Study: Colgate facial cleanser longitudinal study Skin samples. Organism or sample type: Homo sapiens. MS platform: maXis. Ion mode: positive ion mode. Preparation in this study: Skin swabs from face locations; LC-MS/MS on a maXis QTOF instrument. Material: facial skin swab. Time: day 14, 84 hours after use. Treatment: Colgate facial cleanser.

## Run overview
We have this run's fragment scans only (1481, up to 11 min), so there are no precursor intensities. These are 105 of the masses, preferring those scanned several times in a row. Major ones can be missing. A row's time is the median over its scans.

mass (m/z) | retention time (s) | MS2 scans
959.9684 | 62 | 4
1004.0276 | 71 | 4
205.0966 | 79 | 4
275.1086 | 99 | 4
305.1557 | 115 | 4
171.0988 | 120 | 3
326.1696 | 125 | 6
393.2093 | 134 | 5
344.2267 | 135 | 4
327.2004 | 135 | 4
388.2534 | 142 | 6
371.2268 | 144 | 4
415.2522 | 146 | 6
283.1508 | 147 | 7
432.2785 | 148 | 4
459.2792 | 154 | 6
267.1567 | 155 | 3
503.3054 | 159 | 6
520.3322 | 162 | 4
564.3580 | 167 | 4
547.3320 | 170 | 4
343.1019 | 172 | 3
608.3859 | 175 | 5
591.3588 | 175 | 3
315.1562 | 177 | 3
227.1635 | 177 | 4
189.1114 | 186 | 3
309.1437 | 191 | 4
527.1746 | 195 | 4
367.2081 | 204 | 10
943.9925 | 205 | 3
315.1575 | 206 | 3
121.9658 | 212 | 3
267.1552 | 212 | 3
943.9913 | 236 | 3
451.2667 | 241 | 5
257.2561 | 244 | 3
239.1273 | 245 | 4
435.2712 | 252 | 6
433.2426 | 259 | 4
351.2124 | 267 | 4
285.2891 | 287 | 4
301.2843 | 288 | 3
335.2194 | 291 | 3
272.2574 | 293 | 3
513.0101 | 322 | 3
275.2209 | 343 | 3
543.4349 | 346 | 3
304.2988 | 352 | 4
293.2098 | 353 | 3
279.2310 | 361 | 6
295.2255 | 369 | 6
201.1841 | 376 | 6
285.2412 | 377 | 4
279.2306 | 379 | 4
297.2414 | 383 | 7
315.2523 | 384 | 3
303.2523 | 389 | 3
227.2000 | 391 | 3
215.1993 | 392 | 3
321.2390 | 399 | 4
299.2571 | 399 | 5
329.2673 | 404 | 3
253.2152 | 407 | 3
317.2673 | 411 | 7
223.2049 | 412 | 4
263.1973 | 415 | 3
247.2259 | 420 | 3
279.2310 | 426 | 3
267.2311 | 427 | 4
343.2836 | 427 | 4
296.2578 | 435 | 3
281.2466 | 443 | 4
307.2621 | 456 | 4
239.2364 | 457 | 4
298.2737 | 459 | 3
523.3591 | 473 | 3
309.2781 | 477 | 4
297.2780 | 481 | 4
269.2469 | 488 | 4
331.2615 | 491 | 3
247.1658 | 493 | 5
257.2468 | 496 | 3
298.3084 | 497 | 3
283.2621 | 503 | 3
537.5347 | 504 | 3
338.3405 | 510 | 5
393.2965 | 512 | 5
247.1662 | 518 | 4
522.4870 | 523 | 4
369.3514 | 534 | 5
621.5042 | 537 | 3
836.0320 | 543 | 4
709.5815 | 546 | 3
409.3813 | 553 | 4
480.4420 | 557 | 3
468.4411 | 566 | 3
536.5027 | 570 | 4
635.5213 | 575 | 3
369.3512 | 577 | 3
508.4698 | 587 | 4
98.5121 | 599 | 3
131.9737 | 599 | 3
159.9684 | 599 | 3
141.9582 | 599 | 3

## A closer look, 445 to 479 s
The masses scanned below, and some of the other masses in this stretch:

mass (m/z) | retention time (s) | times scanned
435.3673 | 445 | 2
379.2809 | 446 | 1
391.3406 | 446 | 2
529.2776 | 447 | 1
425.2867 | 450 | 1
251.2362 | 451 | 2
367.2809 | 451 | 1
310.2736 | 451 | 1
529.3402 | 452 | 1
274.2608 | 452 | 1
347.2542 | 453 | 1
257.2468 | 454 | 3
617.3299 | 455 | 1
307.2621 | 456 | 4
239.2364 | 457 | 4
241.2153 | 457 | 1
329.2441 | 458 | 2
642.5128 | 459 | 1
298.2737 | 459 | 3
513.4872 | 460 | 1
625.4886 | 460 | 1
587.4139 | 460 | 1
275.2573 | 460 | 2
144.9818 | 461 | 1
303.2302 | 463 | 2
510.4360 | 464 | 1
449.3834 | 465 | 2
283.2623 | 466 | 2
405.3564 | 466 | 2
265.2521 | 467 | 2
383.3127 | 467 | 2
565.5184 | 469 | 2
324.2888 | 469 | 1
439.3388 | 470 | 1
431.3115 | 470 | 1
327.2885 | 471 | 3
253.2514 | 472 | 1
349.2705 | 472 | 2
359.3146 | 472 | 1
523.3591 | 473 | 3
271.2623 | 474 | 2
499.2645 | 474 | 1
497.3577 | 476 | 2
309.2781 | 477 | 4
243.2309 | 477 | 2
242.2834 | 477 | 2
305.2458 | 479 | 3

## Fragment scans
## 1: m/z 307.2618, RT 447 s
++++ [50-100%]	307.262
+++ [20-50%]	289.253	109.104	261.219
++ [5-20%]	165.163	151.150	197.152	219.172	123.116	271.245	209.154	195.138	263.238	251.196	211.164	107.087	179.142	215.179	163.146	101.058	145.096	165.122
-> Composition C20H35O2+; not identified further.

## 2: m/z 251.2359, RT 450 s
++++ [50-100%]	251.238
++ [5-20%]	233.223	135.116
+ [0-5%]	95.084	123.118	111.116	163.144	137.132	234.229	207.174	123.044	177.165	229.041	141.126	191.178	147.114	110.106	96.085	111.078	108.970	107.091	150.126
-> Composition C17H31O+; not identified further.

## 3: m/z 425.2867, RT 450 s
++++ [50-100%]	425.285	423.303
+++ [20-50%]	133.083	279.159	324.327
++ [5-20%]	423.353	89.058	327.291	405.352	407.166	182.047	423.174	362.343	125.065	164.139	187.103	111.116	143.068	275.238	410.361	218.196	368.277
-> Tentative composition C22H42NaO6+. This ion alone may not settle the call.

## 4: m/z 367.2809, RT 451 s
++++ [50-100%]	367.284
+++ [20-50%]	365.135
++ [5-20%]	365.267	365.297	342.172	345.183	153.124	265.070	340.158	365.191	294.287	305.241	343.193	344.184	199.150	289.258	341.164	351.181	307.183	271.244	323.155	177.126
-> Composition C20H40NaO4+; not identified further. This ion alone may not settle the call.

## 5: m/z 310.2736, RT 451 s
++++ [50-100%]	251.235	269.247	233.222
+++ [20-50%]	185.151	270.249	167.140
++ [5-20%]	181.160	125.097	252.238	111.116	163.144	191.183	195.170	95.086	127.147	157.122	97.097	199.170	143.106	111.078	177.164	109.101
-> Composition C19H36NO2+; not identified further.
Assigned peaks: 95.086 C7H11+; 109.101 C8H13+; 111.116 C8H15+; 125.097 C8H13O+; 127.147 C9H19+; 143.106 C8H15O2+; 157.122 C9H17O2+; 177.164 C13H21+; 199.170 C12H23O2+; 251.235 C17H31O+; 269.247 C17H33O2+

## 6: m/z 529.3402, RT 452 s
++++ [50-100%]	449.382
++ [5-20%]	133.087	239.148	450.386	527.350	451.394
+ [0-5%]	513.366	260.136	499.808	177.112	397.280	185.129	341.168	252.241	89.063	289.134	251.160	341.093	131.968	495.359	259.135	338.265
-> Ion C25H53O9S+, likely [M+H]+ of C25H52O9S; structure open. This ion alone may not settle the call.
Assigned peaks: 177.112 C8H17O4+; 449.382 C25H53O6+

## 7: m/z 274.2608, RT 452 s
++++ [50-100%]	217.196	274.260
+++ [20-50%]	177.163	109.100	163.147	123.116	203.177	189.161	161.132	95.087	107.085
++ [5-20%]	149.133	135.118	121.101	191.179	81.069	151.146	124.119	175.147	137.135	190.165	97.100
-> Unassigned.

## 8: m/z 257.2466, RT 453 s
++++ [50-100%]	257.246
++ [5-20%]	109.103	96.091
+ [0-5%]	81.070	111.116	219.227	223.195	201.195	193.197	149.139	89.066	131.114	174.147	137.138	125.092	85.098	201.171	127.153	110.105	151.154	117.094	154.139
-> Tentative composition C16H33O2+.

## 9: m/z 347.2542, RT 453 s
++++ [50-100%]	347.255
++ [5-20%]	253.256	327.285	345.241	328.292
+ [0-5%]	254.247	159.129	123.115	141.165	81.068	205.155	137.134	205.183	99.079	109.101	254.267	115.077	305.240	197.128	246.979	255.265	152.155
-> Tentative composition C20H36NaO3+. This ion alone may not settle the call.

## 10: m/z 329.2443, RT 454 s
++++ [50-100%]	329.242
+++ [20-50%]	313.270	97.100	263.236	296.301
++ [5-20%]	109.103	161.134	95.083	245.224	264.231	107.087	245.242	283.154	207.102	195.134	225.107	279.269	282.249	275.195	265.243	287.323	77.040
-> Composition C20H34NaO2+; not identified further. This ion alone may not settle the call.

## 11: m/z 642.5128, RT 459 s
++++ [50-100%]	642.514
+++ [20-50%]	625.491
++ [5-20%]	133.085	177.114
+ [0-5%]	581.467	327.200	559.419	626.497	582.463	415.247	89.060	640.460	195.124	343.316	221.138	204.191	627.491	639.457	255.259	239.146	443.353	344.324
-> Composition C33H72NO10+; not identified further. This scan alone may not settle the call.
Assigned peaks: 89.060 C4H9O2+; 133.085 C6H13O3+; 221.138 C10H21O5+; 327.200 C14H31O8+; 625.491 C33H69O10+; 642.514 C33H72NO10+ precursor

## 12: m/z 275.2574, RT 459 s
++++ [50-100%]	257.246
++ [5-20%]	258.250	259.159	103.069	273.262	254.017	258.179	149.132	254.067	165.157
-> Tentative composition C16H35O3+.
Possible structures for C16H34O3 [M+H]+ (probability): 6-(1-hydroxypentyl)undecane-5,7-diol, CCCCC(O)C(C(O)CCCC)C(O)CCCC 0.11; other 0.89
Assigned peaks: 149.132 C11H17+; 257.246 C16H33O2+

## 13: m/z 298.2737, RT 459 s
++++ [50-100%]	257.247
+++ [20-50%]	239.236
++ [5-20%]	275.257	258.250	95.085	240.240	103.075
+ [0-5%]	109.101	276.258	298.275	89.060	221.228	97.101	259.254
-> Composition C18H36NO2+; not identified further.
Assigned peaks: 95.085 C7H11+; 103.075 C5H11O2+; 239.236 C16H31O+; 257.247 C16H33O2+; 298.275 C18H36NO2+ precursor

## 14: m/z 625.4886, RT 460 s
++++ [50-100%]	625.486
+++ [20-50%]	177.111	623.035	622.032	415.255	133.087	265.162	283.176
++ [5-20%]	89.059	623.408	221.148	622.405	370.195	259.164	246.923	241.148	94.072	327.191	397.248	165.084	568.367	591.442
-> Tentative composition C33H69O10+.

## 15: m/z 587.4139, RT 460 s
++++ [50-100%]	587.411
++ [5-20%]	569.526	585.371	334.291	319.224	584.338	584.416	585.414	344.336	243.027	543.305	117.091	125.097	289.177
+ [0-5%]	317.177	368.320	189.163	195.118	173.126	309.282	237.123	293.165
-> Tentative composition C30H60NaO9+. This scan alone may not settle the call.

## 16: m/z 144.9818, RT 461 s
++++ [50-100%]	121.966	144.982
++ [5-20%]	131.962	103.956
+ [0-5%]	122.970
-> Reads as inorganic or metal-containing ion.

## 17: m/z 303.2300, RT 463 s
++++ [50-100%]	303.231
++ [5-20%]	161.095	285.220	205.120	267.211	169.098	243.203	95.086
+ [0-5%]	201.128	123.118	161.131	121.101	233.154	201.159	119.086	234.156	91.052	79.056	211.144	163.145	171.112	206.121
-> Composition C20H31O2+; not identified further.
Assigned peaks: 95.086 C7H11+; 119.086 C9H11+; 121.101 C9H13+; 123.118 C9H15+; 161.095 C11H13O+; 201.128 C14H17O+; 205.120 C13H17O2+; 233.154 C15H21O2+; 267.211 C20H27+; 285.220 C20H29O+; 303.231 C20H31O2+ precursor

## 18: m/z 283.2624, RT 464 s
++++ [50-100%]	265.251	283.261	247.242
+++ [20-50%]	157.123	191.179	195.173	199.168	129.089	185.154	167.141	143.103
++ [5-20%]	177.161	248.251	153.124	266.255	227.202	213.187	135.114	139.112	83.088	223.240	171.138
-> Composition C18H35O2+; not identified further.
Assigned peaks: 139.112 C9H15O+; 157.123 C9H17O2+; 167.141 C11H19O+; 171.138 C10H19O2+; 185.154 C11H21O2+; 195.173 C13H23O+; 199.168 C12H23O2+; 227.202 C14H27O2+; 247.242 C18H31+; 265.251 C18H33O+; 283.261 C18H35O2+ precursor

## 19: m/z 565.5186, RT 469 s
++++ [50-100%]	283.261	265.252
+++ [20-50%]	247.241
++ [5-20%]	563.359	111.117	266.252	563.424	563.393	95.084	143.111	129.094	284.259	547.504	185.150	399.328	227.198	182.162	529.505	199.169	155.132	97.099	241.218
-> Composition C36H69O4+; not identified further.
Assigned peaks: 111.117 C8H15+; 199.169 C12H23O2+; 247.241 C18H31+; 265.252 C18H33O+; 283.261 C18H35O2+; 547.504 C36H67O3+

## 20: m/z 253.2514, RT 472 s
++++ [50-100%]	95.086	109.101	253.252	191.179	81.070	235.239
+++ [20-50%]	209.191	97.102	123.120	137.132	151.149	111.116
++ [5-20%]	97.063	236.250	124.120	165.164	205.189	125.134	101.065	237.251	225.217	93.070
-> Composition C17H33O+; not identified further.
Possible structures for C17H34O2 [M+H-H2O]+ (probability): 5-hydroxyheptadecan-2-one, CCCCCCCCCCCCC(O)CCC(C)=O 0.17; 2-hydroxyheptadecan-4-one, CCCCCCCCCCCCCC(=O)CC(C)O 0.05; other 0.78
Assigned peaks: 81.070 C6H9+; 93.070 C7H9+; 95.086 C7H11+; 97.102 C7H13+; 109.101 C8H13+; 111.116 C8H15+; 125.134 C9H17+; 137.132 C10H17+; 151.149 C11H19+; 165.164 C12H21+; 191.179 C14H23+; 209.191 C14H25O+; 253.252 C17H33O+ precursor

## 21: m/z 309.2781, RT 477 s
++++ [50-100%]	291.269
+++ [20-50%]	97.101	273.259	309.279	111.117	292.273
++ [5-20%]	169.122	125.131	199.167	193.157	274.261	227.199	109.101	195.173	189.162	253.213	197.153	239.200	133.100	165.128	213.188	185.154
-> Composition C20H37O2+; not identified further.
Assigned peaks: 97.101 C7H13+; 109.101 C8H13+; 111.117 C8H15+; 125.131 C9H17+; 133.100 C10H13+; 165.128 C11H17O+; 169.122 C10H17O2+; 185.154 C11H21O2+; 193.157 C13H21O+; 195.173 C13H23O+; 197.153 C12H21O2+; 227.199 C14H27O2+; 239.200 C15H27O2+; 273.259 C20H33+; 291.269 C20H35O+; 309.279 C20H37O2+ precursor

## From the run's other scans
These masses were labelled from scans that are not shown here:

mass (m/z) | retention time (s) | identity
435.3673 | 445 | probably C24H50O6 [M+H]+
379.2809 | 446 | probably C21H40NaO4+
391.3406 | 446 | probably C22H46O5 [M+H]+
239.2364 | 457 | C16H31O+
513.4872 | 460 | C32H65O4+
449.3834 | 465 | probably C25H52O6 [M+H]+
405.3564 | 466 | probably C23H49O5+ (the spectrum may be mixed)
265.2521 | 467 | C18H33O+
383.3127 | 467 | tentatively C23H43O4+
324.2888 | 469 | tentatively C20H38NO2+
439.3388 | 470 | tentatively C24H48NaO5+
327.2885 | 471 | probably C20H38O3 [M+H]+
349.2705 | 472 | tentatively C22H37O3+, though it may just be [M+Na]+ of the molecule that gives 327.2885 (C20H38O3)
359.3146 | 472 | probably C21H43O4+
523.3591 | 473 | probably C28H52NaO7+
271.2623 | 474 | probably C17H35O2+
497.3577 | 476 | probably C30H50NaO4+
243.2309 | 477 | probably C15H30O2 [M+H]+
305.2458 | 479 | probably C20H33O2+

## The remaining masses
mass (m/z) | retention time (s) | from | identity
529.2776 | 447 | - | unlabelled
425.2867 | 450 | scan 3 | tentatively C22H42NaO6+
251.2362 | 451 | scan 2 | probably C17H31O+
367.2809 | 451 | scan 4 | probably C20H40NaO4+
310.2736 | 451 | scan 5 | C19H36NO2+
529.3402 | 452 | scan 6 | probably C25H52O9S [M+H]+
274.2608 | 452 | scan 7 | unlabelled
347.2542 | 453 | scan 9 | tentatively C20H36NaO3+
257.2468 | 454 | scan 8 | tentatively C16H33O2+
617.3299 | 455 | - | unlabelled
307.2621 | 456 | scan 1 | probably C20H35O2+
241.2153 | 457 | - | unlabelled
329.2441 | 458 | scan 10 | probably C20H34NaO2+
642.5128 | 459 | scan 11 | probably C33H72NO10+
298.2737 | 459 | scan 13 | C18H36NO2+
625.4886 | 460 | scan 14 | tentatively C33H69O10+
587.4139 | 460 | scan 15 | tentatively C30H60NaO9+
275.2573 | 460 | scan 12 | tentatively C16H35O3+
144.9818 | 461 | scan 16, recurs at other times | probably an inorganic or metal-containing ion (perhaps background, or a peak's tail)
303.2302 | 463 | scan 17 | C20H31O2+
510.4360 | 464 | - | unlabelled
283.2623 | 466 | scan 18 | C18H35O2+
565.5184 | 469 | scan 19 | C36H69O4+
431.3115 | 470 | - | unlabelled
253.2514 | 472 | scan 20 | C17H33O+
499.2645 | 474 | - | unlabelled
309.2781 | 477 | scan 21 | C20H37O2+
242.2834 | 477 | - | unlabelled